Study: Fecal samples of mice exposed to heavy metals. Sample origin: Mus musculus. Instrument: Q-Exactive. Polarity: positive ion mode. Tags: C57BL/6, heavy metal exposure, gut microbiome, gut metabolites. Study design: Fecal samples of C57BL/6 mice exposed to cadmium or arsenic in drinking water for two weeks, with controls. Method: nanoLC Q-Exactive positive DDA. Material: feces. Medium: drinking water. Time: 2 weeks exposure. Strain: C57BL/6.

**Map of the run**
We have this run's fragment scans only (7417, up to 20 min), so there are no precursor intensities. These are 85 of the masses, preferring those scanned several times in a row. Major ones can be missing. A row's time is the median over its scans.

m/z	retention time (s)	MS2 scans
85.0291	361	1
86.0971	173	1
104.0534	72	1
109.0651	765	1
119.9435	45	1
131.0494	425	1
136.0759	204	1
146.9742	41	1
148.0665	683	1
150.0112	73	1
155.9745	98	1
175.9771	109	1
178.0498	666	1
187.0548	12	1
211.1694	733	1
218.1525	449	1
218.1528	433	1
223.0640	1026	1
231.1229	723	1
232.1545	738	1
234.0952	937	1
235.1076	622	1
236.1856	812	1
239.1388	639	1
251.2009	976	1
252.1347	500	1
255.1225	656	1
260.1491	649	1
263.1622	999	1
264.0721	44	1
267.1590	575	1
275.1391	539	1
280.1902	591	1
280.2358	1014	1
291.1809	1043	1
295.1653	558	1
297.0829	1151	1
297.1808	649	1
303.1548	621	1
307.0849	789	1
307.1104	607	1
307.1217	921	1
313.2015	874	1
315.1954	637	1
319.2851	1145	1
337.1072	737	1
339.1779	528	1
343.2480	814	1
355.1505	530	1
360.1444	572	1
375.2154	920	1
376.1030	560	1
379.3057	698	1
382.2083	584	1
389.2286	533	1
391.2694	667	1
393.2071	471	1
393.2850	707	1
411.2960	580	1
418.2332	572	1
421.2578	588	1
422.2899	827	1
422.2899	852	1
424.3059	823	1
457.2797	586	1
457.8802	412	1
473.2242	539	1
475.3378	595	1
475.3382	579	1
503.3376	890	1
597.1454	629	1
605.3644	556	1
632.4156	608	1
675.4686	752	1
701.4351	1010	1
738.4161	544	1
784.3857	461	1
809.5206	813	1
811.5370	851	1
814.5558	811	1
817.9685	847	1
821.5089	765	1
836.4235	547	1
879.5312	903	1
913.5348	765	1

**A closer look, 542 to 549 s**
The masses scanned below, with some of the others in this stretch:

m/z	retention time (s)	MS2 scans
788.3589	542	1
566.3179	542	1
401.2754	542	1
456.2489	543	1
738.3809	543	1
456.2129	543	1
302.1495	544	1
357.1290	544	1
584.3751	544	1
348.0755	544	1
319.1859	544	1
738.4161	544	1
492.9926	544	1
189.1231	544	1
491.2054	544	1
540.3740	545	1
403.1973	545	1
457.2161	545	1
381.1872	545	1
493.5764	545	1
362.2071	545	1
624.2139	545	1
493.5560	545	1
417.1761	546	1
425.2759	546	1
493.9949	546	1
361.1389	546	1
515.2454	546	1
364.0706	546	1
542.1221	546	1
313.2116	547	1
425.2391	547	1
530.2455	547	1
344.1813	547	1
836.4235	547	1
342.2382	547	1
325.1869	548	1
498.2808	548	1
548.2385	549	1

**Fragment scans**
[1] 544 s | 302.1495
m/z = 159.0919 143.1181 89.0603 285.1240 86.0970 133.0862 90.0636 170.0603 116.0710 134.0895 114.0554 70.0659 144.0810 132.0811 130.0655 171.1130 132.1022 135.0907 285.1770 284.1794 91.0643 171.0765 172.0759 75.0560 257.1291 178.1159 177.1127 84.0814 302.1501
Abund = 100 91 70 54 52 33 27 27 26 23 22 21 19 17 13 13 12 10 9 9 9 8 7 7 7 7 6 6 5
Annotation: Likely trp-pro, NC(Cc1c[nH]c2ccccc12)C(=O)N1CCCC1C(=O)O or a close isomer (C16H19N3O3, [M+H]+). Likely class: Carboxylic acids and derivatives.
Fragment ions:
- 70.0659 C4H8N+
- 75.0560 C2H7N2O+
- 84.0814 C5H10N+
- 86.0970 C5H12N+
- 114.0554 C5H8NO2+ (loss of C11H12N2O)
- 116.0710 C5H10NO2+ (loss of C11H10N2O)
- 130.0655 C9H8N+ (loss of C7H12N2O3)
- 132.0811 C9H10N+ (loss of C7H10N2O3)
- 132.1022 C6H14NO2+ (loss of C10H6N2O)
- 143.1181 C7H15N2O+ (loss of C9H5NO2)
- 144.0810 C10H10N+ (loss of C6H10N2O3)
- 159.0919 C10H11N2+ (loss of C6H9NO3)
- 170.0603 C11H8NO+ (loss of C5H12N2O2)
- 171.0765 C7H11N2O3+ (loss of C9H9N)
- 171.1130 C8H15N2O2+ (loss of C8H5NO)
- 172.0759 C11H10NO+ (loss of C5H10N2O2)
- 257.1291 C15H17N2O2+ (loss of CH3NO)
- 285.1240 C16H17N2O3+ (loss of NH3)
- 302.1501 C16H20N3O3+ (precursor)

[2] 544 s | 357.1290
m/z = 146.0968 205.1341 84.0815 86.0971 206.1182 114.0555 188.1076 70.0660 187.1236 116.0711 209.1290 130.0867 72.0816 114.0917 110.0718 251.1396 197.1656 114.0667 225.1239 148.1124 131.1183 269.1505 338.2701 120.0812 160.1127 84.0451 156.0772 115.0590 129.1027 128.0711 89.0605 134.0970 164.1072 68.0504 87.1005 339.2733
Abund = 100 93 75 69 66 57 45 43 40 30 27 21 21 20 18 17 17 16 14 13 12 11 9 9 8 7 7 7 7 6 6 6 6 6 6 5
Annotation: Fragments with one fitting formula: 160.1127 C11H14N+, 156.0772 C6H10N3O2+, 148.1124 C10H14N+, 146.0968 C10H12N+, 134.0970 C9H12N+, 120.0812 C8H10N+, 116.0711 C5H10NO2+, 114.0555 C5H8NO2+, 89.0605 C4H9O2+, 86.0971 C5H12N+, 84.0815 C5H10N+, 84.0451 C4H6NO+, 72.0816 C4H10N+, 70.0660 C4H8N+, 68.0504 C4H6N+. Often a marker: 86.0971 (leucine or isoleucine immonium), 84.0815 (lysine or pipecolate immonium), 70.0660 (proline immonium); isomers are possible. Ranked ion formulas (unconfirmed): C15H21N2O8+, score 0.29. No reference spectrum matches.

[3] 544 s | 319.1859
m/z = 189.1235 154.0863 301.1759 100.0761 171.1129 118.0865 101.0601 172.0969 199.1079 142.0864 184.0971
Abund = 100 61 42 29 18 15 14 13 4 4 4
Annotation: Ion C14H27N2O6+, likely [M+H]+ of C14H26N2O6; structure open.
Possible structures for C14H26N2O6 [M+H]+ (probability):
- CC(C)(CO)C(O)C(=O)NCCC(=O)NCCCCC(=O)O (in silico): 11%
- other: 89%
Fragment ions:
- 100.0761 C5H10NO+
- 101.0601 C5H9O2+
- 118.0865 C5H12NO2+
- 142.0864 C7H12NO2+ (loss of C7H15NO4)
- 154.0863 C8H12NO2+ (loss of C6H15NO4)
- 171.1129 C8H15N2O2+ (loss of C6H12O4)
- 172.0969 C8H14NO3+ (loss of C6H13NO3)
- 184.0971 C9H14NO3+ (loss of C5H13NO3)
- 189.1235 C8H17N2O3+ (loss of C6H10O3)
- 199.1079 C9H15N2O3+ (loss of C5H12O3)
- 301.1759 C14H25N2O5+ (loss of H2O)

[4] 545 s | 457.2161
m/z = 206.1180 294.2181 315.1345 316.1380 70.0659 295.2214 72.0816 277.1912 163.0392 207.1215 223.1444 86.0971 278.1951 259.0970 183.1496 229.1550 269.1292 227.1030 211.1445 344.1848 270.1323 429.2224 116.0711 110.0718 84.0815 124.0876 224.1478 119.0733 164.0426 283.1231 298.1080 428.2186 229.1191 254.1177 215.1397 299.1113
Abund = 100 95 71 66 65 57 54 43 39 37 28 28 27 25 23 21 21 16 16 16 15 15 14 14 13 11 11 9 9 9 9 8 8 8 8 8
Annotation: Ion C24H30N3O6+, likely [M+H]+ of C24H29N3O6; structure open. Likely class: Carboxylic acids and derivatives. The selected precursor is its M+1 isotope peak.

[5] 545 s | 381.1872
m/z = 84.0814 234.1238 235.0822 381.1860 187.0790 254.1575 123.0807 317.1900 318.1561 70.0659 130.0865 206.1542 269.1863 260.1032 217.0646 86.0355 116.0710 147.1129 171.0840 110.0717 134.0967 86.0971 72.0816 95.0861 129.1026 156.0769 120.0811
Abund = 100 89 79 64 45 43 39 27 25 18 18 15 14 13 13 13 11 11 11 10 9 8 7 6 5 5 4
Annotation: Best ion formula, uncertain: C18H26N3O6+. The selected precursor is its M+1 isotope peak.

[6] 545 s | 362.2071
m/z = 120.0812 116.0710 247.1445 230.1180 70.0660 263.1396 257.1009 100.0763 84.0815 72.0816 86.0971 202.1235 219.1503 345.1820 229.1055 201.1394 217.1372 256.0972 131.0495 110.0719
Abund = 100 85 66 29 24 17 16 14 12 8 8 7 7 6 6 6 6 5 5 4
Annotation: Ion C19H28N3O4+, likely [M+H]+ of C19H27N3O4; structure open. Likely class: Carboxylic acids and derivatives.
Possible structures for C19H27N3O4 [M+H]+ (probability):
- NCCCCC(=O)NC(Cc1ccccc1)C(=O)N1CCCC1C(=O)O (in silico): 17%
- Val-Phe-Pro, CC(C)C(N)C(=O)NC(Cc1ccccc1)C(=O)N1CCCC1C(=O)O: 4%
- other: 79%
Fragment ions:
- 70.0660 C4H8N+
- 72.0816 C4H10N+
- 84.0815 C5H10N+
- 86.0971 C5H12N+
- 100.0763 C5H10NO+
- 110.0719 C5H8N3+
- 116.0710 C5H10NO2+
- 120.0812 C8H10N+
- 131.0495 C9H7O+
- 201.1394 C13H17N2+ (loss of C6H11NO4)
- 202.1235 C13H16NO+ (loss of C6H12N2O3)
- 219.1503 C13H19N2O+ (loss of C6H9NO3)
- 230.1180 C14H16NO2+ (loss of C5H12N2O2)
- 247.1445 C14H19N2O2+ (loss of C5H9NO2)
- 263.1396 C14H19N2O3+ (loss of C5H9NO)
- 345.1820 C19H25N2O4+ (loss of NH3)

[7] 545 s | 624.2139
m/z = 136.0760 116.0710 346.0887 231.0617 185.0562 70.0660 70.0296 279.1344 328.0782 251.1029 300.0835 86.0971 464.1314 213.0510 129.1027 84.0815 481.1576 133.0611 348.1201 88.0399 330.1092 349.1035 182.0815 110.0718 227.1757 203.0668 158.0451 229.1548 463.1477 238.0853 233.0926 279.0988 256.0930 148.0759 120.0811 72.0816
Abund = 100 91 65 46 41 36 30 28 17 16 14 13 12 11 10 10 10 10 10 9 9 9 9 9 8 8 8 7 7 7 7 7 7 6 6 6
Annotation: Ion C26H34N5O13+, likely [M+H]+ of C26H33N5O13; structure open.
Fragment ions:
- 70.0296 C3H4NO+
- 70.0660 C4H8N+
- 72.0816 C4H10N+
- 84.0815 C5H10N+
- 86.0971 C5H12N+
- 88.0399 C3H6NO2+
- 110.0718 C5H8N3+
- 116.0710 C5H10NO2+
- 120.0811 C8H10N+
- 129.1027 C6H13N2O+
- 133.0611 C4H9N2O3+
- 136.0760 C8H10NO+
- 148.0759 C9H10NO+
- 158.0451 C6H8NO4+
- 182.0815 C9H12NO3+
- 185.0562 C7H9N2O4+
- 203.0668 C7H11N2O5+
- 213.0510 C8H9N2O5+
- 227.1757 C12H23N2O2+
- 229.1548 C11H21N2O3+
- 231.0617 C8H11N2O6+
- 233.0926 C12H13N2O3+
- 251.1029 C12H15N2O4+
- 256.0930 C10H14N3O5+
- 279.0988 C13H15N2O5+
- 279.1344 C14H19N2O4+
- 330.1092 C16H16N3O5+
- 346.0887 C12H16N3O9+
- 348.1201 C16H18N3O6+
- 349.1035 C16H17N2O7+
- 464.1314 C20H22N3O10+ (loss of C6H12N2O3)
- 481.1576 C20H25N4O10+ (loss of C6H9NO3)

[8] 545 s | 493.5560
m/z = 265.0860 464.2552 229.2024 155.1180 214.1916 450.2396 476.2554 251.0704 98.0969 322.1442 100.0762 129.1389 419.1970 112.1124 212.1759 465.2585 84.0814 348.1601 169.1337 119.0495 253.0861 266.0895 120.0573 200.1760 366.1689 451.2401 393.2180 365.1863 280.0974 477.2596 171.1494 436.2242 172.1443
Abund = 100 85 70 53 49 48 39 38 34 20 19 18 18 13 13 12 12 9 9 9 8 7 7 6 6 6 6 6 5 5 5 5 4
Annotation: Fragments with one fitting formula: 129.1389 C7H17N2+, 112.1124 C7H14N+, 98.0969 C6H12N+, 84.0814 C5H10N+. No formula scored well. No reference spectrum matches.

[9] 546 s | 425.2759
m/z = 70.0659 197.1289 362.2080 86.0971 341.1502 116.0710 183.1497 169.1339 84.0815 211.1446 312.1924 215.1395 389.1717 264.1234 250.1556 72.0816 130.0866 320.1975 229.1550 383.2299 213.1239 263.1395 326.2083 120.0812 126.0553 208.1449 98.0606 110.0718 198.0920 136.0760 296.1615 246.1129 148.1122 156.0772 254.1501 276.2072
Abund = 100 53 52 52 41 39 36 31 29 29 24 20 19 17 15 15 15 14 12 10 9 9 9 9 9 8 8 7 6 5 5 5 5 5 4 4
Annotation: Ion C21H37N4O5+, likely [M+H]+ of C21H36N4O5; structure open.
Fragment ions:
- 70.0659 C4H8N+
- 72.0816 C4H10N+
- 84.0815 C5H10N+
- 86.0971 C5H12N+
- 98.0606 C5H8NO+
- 110.0718 C5H8N3+
- 116.0710 C5H10NO2+
- 120.0812 C8H10N+
- 126.0553 C6H8NO2+
- 130.0866 C6H12NO2+
- 136.0760 C8H10NO+
- 148.1122 C10H14N+
- 156.0772 C6H10N3O2+
- 169.1339 C9H17N2O+
- 183.1497 C10H19N2O+
- 197.1289 C10H17N2O2+
- 198.0920 C13H12NO+
- 208.1449 C11H18N3O+
- 211.1446 C11H19N2O2+
- 213.1239 C10H17N2O3+
- 215.1395 C10H19N2O3+
- 229.1550 C11H21N2O3+ (loss of C10H16N2O2)
- 250.1556 C13H20N3O2+ (loss of C8H17NO3)
- 254.1501 C12H20N3O3+ (loss of C9H17NO2)
- 263.1395 C14H19N2O3+ (loss of C7H18N2O2)
- 264.1234 C14H18NO4+ (loss of C7H19N3O)
- 276.2072 C16H26N3O+ (loss of C5H11NO4)
- 296.1615 C14H22N3O4+ (loss of C7H15NO)
- 312.1924 C15H26N3O4+ (loss of C6H11NO)
- 320.1975 C17H26N3O3+ (loss of C4H11NO2)
- 326.2083 C16H28N3O4+ (loss of C5H9NO)
- 362.2080 C19H28N3O4+
- 383.2299 C18H31N4O5+ (loss of C3H6)

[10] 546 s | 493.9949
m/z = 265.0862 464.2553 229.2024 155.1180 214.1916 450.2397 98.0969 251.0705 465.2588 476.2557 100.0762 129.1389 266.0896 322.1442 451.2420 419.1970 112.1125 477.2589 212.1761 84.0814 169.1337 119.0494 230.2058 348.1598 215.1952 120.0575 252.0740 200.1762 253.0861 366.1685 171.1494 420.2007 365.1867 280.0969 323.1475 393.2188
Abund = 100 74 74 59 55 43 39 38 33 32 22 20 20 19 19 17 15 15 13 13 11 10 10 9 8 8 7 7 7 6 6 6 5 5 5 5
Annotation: Fragments with one fitting formula: 129.1389 C7H17N2+, 112.1125 C7H14N+, 98.0969 C6H12N+, 84.0814 C5H10N+. No formula scored well. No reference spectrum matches.

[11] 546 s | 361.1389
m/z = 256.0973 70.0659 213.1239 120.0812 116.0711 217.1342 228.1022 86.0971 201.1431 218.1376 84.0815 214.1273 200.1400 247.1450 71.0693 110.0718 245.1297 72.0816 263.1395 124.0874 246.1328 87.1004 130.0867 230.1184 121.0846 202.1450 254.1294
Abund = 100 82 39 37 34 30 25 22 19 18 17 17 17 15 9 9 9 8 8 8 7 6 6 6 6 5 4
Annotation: Fragments with one fitting formula: 120.0812 C8H10N+, 116.0711 C5H10NO2+, 86.0971 C5H12N+, 84.0815 C5H10N+, 72.0816 C4H10N+, 70.0659 C4H8N+. Often a marker: 120.0812 (phenylalanine immonium), 86.0971 (leucine or isoleucine immonium), 84.0815 (lysine or pipecolate immonium); isomers are possible. No formula scored well. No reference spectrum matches.

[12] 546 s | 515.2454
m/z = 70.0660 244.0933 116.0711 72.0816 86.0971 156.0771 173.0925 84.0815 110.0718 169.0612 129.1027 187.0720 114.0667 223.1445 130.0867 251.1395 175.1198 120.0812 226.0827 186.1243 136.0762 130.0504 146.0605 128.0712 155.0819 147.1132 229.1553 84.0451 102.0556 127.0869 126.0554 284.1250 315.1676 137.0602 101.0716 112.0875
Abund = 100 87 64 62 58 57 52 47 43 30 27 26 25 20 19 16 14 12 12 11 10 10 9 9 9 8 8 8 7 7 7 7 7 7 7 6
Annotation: Ion C21H35N6O9+, likely [M+H]+ of C21H34N6O9; structure open. Likely class: Polypeptides.
Fragment ions:
- 70.0660 C4H8N+
- 72.0816 C4H10N+
- 84.0451 C4H6NO+
- 84.0815 C5H10N+
- 86.0971 C5H12N+
- 101.0716 C4H9N2O+
- 102.0556 C4H8NO2+
- 110.0718 C5H8N3+
- 112.0875 C5H10N3+
- 114.0667 C4H8N3O+
- 116.0711 C5H10NO2+
- 120.0812 C8H10N+
- 126.0554 C6H8NO2+
- 127.0869 C6H11N2O+
- 128.0712 C6H10NO2+
- 129.1027 C6H13N2O+
- 130.0504 C5H8NO3+
- 130.0867 C6H12NO2+
- 136.0762 C8H10NO+
- 137.0602 C8H9O2+
- 146.0605 C9H8NO+
- 147.1132 C6H15N2O2+
- 155.0819 C7H11N2O2+
- 156.0771 C6H10N3O2+
- 169.0612 C7H9N2O3+
- 173.0925 C7H13N2O3+
- 175.1198 C6H15N4O2+
- 186.1243 C8H16N3O2+
- 187.0720 C7H11N2O4+
- 223.1445 C12H19N2O2+
- 226.0827 C9H12N3O4+
- 229.1553 C11H21N2O3+
- 244.0933 C9H14N3O5+
- 251.1395 C13H19N2O3+
- 284.1250 C12H18N3O5+

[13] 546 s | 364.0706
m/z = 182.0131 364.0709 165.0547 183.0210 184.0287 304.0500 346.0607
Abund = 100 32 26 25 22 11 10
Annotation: Mass differences fit C2H4O2 to 304.0500. Ranked ion formulas (unconfirmed): C13H18NO9S+, score 0.44; C16H15ClN3O5+, score 0.11. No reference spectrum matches.

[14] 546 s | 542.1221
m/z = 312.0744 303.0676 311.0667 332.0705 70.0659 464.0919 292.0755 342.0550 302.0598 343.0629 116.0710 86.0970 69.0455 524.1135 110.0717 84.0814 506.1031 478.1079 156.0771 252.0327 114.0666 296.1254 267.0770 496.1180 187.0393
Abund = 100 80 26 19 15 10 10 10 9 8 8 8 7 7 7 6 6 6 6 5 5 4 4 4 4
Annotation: Fragments with one fitting formula: 156.0771 C6H10N3O2+, 116.0710 C5H10NO2+, 86.0970 C5H12N+, 84.0814 C5H10N+, 70.0659 C4H8N+, 69.0455 C3H5N2+. Ranked ion formulas (unconfirmed): C16H24N5O16+, score 0.10. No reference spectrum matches.

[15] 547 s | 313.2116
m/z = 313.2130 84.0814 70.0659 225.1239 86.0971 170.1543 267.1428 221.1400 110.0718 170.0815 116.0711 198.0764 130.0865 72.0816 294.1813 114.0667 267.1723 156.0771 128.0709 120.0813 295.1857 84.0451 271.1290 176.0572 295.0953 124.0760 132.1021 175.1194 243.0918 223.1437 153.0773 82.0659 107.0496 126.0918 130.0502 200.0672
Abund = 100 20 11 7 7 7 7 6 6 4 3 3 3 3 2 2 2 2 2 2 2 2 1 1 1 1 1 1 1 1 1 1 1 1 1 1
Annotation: Fragments with one fitting formula: 120.0813 C8H10N+, 116.0711 C5H10NO2+, 86.0971 C5H12N+, 84.0814 C5H10N+, 84.0451 C4H6NO+, 82.0659 C5H8N+, 72.0816 C4H10N+, 70.0659 C4H8N+. Often a marker: 86.0971 (leucine or isoleucine immonium), 84.0814 (lysine or pipecolate immonium), 70.0659 (proline immonium); isomers are possible. Ranked ion formulas (unconfirmed): C16H29N2O4+, score 0.10. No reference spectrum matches.

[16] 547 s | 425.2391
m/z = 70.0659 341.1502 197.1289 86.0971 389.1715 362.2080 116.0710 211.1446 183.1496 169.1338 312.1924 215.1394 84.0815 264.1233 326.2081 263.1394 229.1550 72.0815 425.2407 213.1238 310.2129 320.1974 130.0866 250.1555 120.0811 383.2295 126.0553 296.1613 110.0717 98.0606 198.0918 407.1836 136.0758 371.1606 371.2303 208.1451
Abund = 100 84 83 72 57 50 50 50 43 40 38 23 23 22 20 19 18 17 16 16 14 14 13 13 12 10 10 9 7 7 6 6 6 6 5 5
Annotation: Best ion formula, uncertain: C20H33N4O6+. This scan alone may not settle the call.
Fragment ions:
- 70.0659 C4H8N+
- 72.0815 C4H10N+
- 84.0815 C5H10N+
- 86.0971 C5H12N+
- 98.0606 C5H8NO+
- 110.0717 C5H8N3+
- 116.0710 C5H10NO2+
- 120.0811 C8H10N+
- 126.0553 C6H8NO2+
- 130.0866 C6H12NO2+
- 136.0758 C8H10NO+
- 169.1338 C9H17N2O+
- 183.1496 C10H19N2O+
- 197.1289 C10H17N2O2+
- 198.0918 C13H12NO+
- 208.1451 C11H18N3O+
- 211.1446 C11H19N2O2+
- 213.1238 C10H17N2O3+
- 215.1394 C10H19N2O3+
- 229.1550 C11H21N2O3+ (loss of C9H12N2O3)
- 250.1555 C13H20N3O2+ (loss of C7H13NO4)
- 263.1394 C14H19N2O3+ (loss of C6H14N2O3)
- 264.1233 C14H18NO4+ (loss of C6H15N3O2)
- 296.1613 C14H22N3O4+ (loss of C6H11NO2)
- 310.2129 C16H28N3O3+ (loss of C4H5NO3)
- 312.1924 C15H26N3O4+ (loss of C5H7NO2)
- 320.1974 C17H26N3O3+ (loss of C3H7NO3)
- 326.2081 C16H28N3O4+ (loss of C4H5NO2)
- 362.2080 C19H28N3O4+ (loss of CH5NO2)
- 371.2303 C17H31N4O5+ (loss of C3H2O)
- 383.2295 C18H31N4O5+ (loss of C2H2O)
- 425.2407 C20H33N4O6+ (precursor)

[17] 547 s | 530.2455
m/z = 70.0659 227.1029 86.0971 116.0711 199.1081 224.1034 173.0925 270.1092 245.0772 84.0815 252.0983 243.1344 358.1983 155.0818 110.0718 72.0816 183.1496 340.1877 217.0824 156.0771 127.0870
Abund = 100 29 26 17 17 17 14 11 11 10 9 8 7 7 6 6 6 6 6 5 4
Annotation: Ion C22H36N5O10+, likely [M+H]+ of C22H35N5O10; structure open. Likely class: Polypeptides.
Fragment ions:
- 70.0659 C4H8N+
- 72.0816 C4H10N+
- 84.0815 C5H10N+
- 86.0971 C5H12N+
- 110.0718 C5H8N3+
- 116.0711 C5H10NO2+
- 127.0870 C6H11N2O+
- 155.0818 C7H11N2O2+
- 156.0771 C6H10N3O2+
- 173.0925 C7H13N2O3+
- 183.1496 C10H19N2O+
- 199.1081 C9H15N2O3+
- 217.0824 C8H13N2O5+
- 224.1034 C10H14N3O3+
- 227.1029 C10H15N2O4+
- 243.1344 C11H19N2O4+
- 245.0772 C9H13N2O6+
- 252.0983 C11H14N3O4+
- 270.1092 C11H16N3O5+
- 340.1877 C16H26N3O5+ (loss of C6H10N2O5)
- 358.1983 C16H28N3O6+ (loss of C6H8N2O4)

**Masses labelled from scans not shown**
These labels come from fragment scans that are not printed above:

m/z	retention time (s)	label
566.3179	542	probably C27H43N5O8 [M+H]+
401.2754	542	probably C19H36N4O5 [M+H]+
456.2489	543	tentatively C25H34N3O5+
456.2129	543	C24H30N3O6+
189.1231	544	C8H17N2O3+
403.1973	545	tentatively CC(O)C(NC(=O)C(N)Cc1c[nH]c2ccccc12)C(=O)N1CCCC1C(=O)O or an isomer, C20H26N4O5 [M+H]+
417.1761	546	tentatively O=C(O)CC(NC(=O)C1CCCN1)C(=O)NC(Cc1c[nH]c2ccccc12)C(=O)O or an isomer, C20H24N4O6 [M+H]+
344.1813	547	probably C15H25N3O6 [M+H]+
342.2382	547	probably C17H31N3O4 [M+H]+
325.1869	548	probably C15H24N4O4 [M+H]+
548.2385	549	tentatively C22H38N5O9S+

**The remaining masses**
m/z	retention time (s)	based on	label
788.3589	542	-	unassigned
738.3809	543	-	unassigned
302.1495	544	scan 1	likely trp-pro or an isomer, C16H19N3O3 [M+H]+
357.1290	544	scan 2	unassigned
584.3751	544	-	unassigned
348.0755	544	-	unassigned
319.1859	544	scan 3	probably C14H26N2O6 [M+H]+
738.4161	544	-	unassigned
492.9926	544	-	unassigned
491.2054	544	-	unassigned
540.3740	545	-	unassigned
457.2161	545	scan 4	perhaps an isotope peak of C24H30N3O6+
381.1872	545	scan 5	perhaps an isotope peak of C18H26N3O6+
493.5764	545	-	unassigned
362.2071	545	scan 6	probably C19H27N3O4 [M+H]+
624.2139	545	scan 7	probably C26H33N5O13 [M+H]+
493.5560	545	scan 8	unassigned
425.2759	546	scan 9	probably C21H36N4O5 [M+H]+
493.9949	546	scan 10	unassigned
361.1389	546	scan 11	unassigned
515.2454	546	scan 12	probably C21H34N6O9 [M+H]+
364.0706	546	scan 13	unassigned
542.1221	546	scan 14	unassigned
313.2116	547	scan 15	unassigned
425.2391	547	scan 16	tentatively C20H33N4O6+
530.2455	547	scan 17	probably C22H35N5O10 [M+H]+
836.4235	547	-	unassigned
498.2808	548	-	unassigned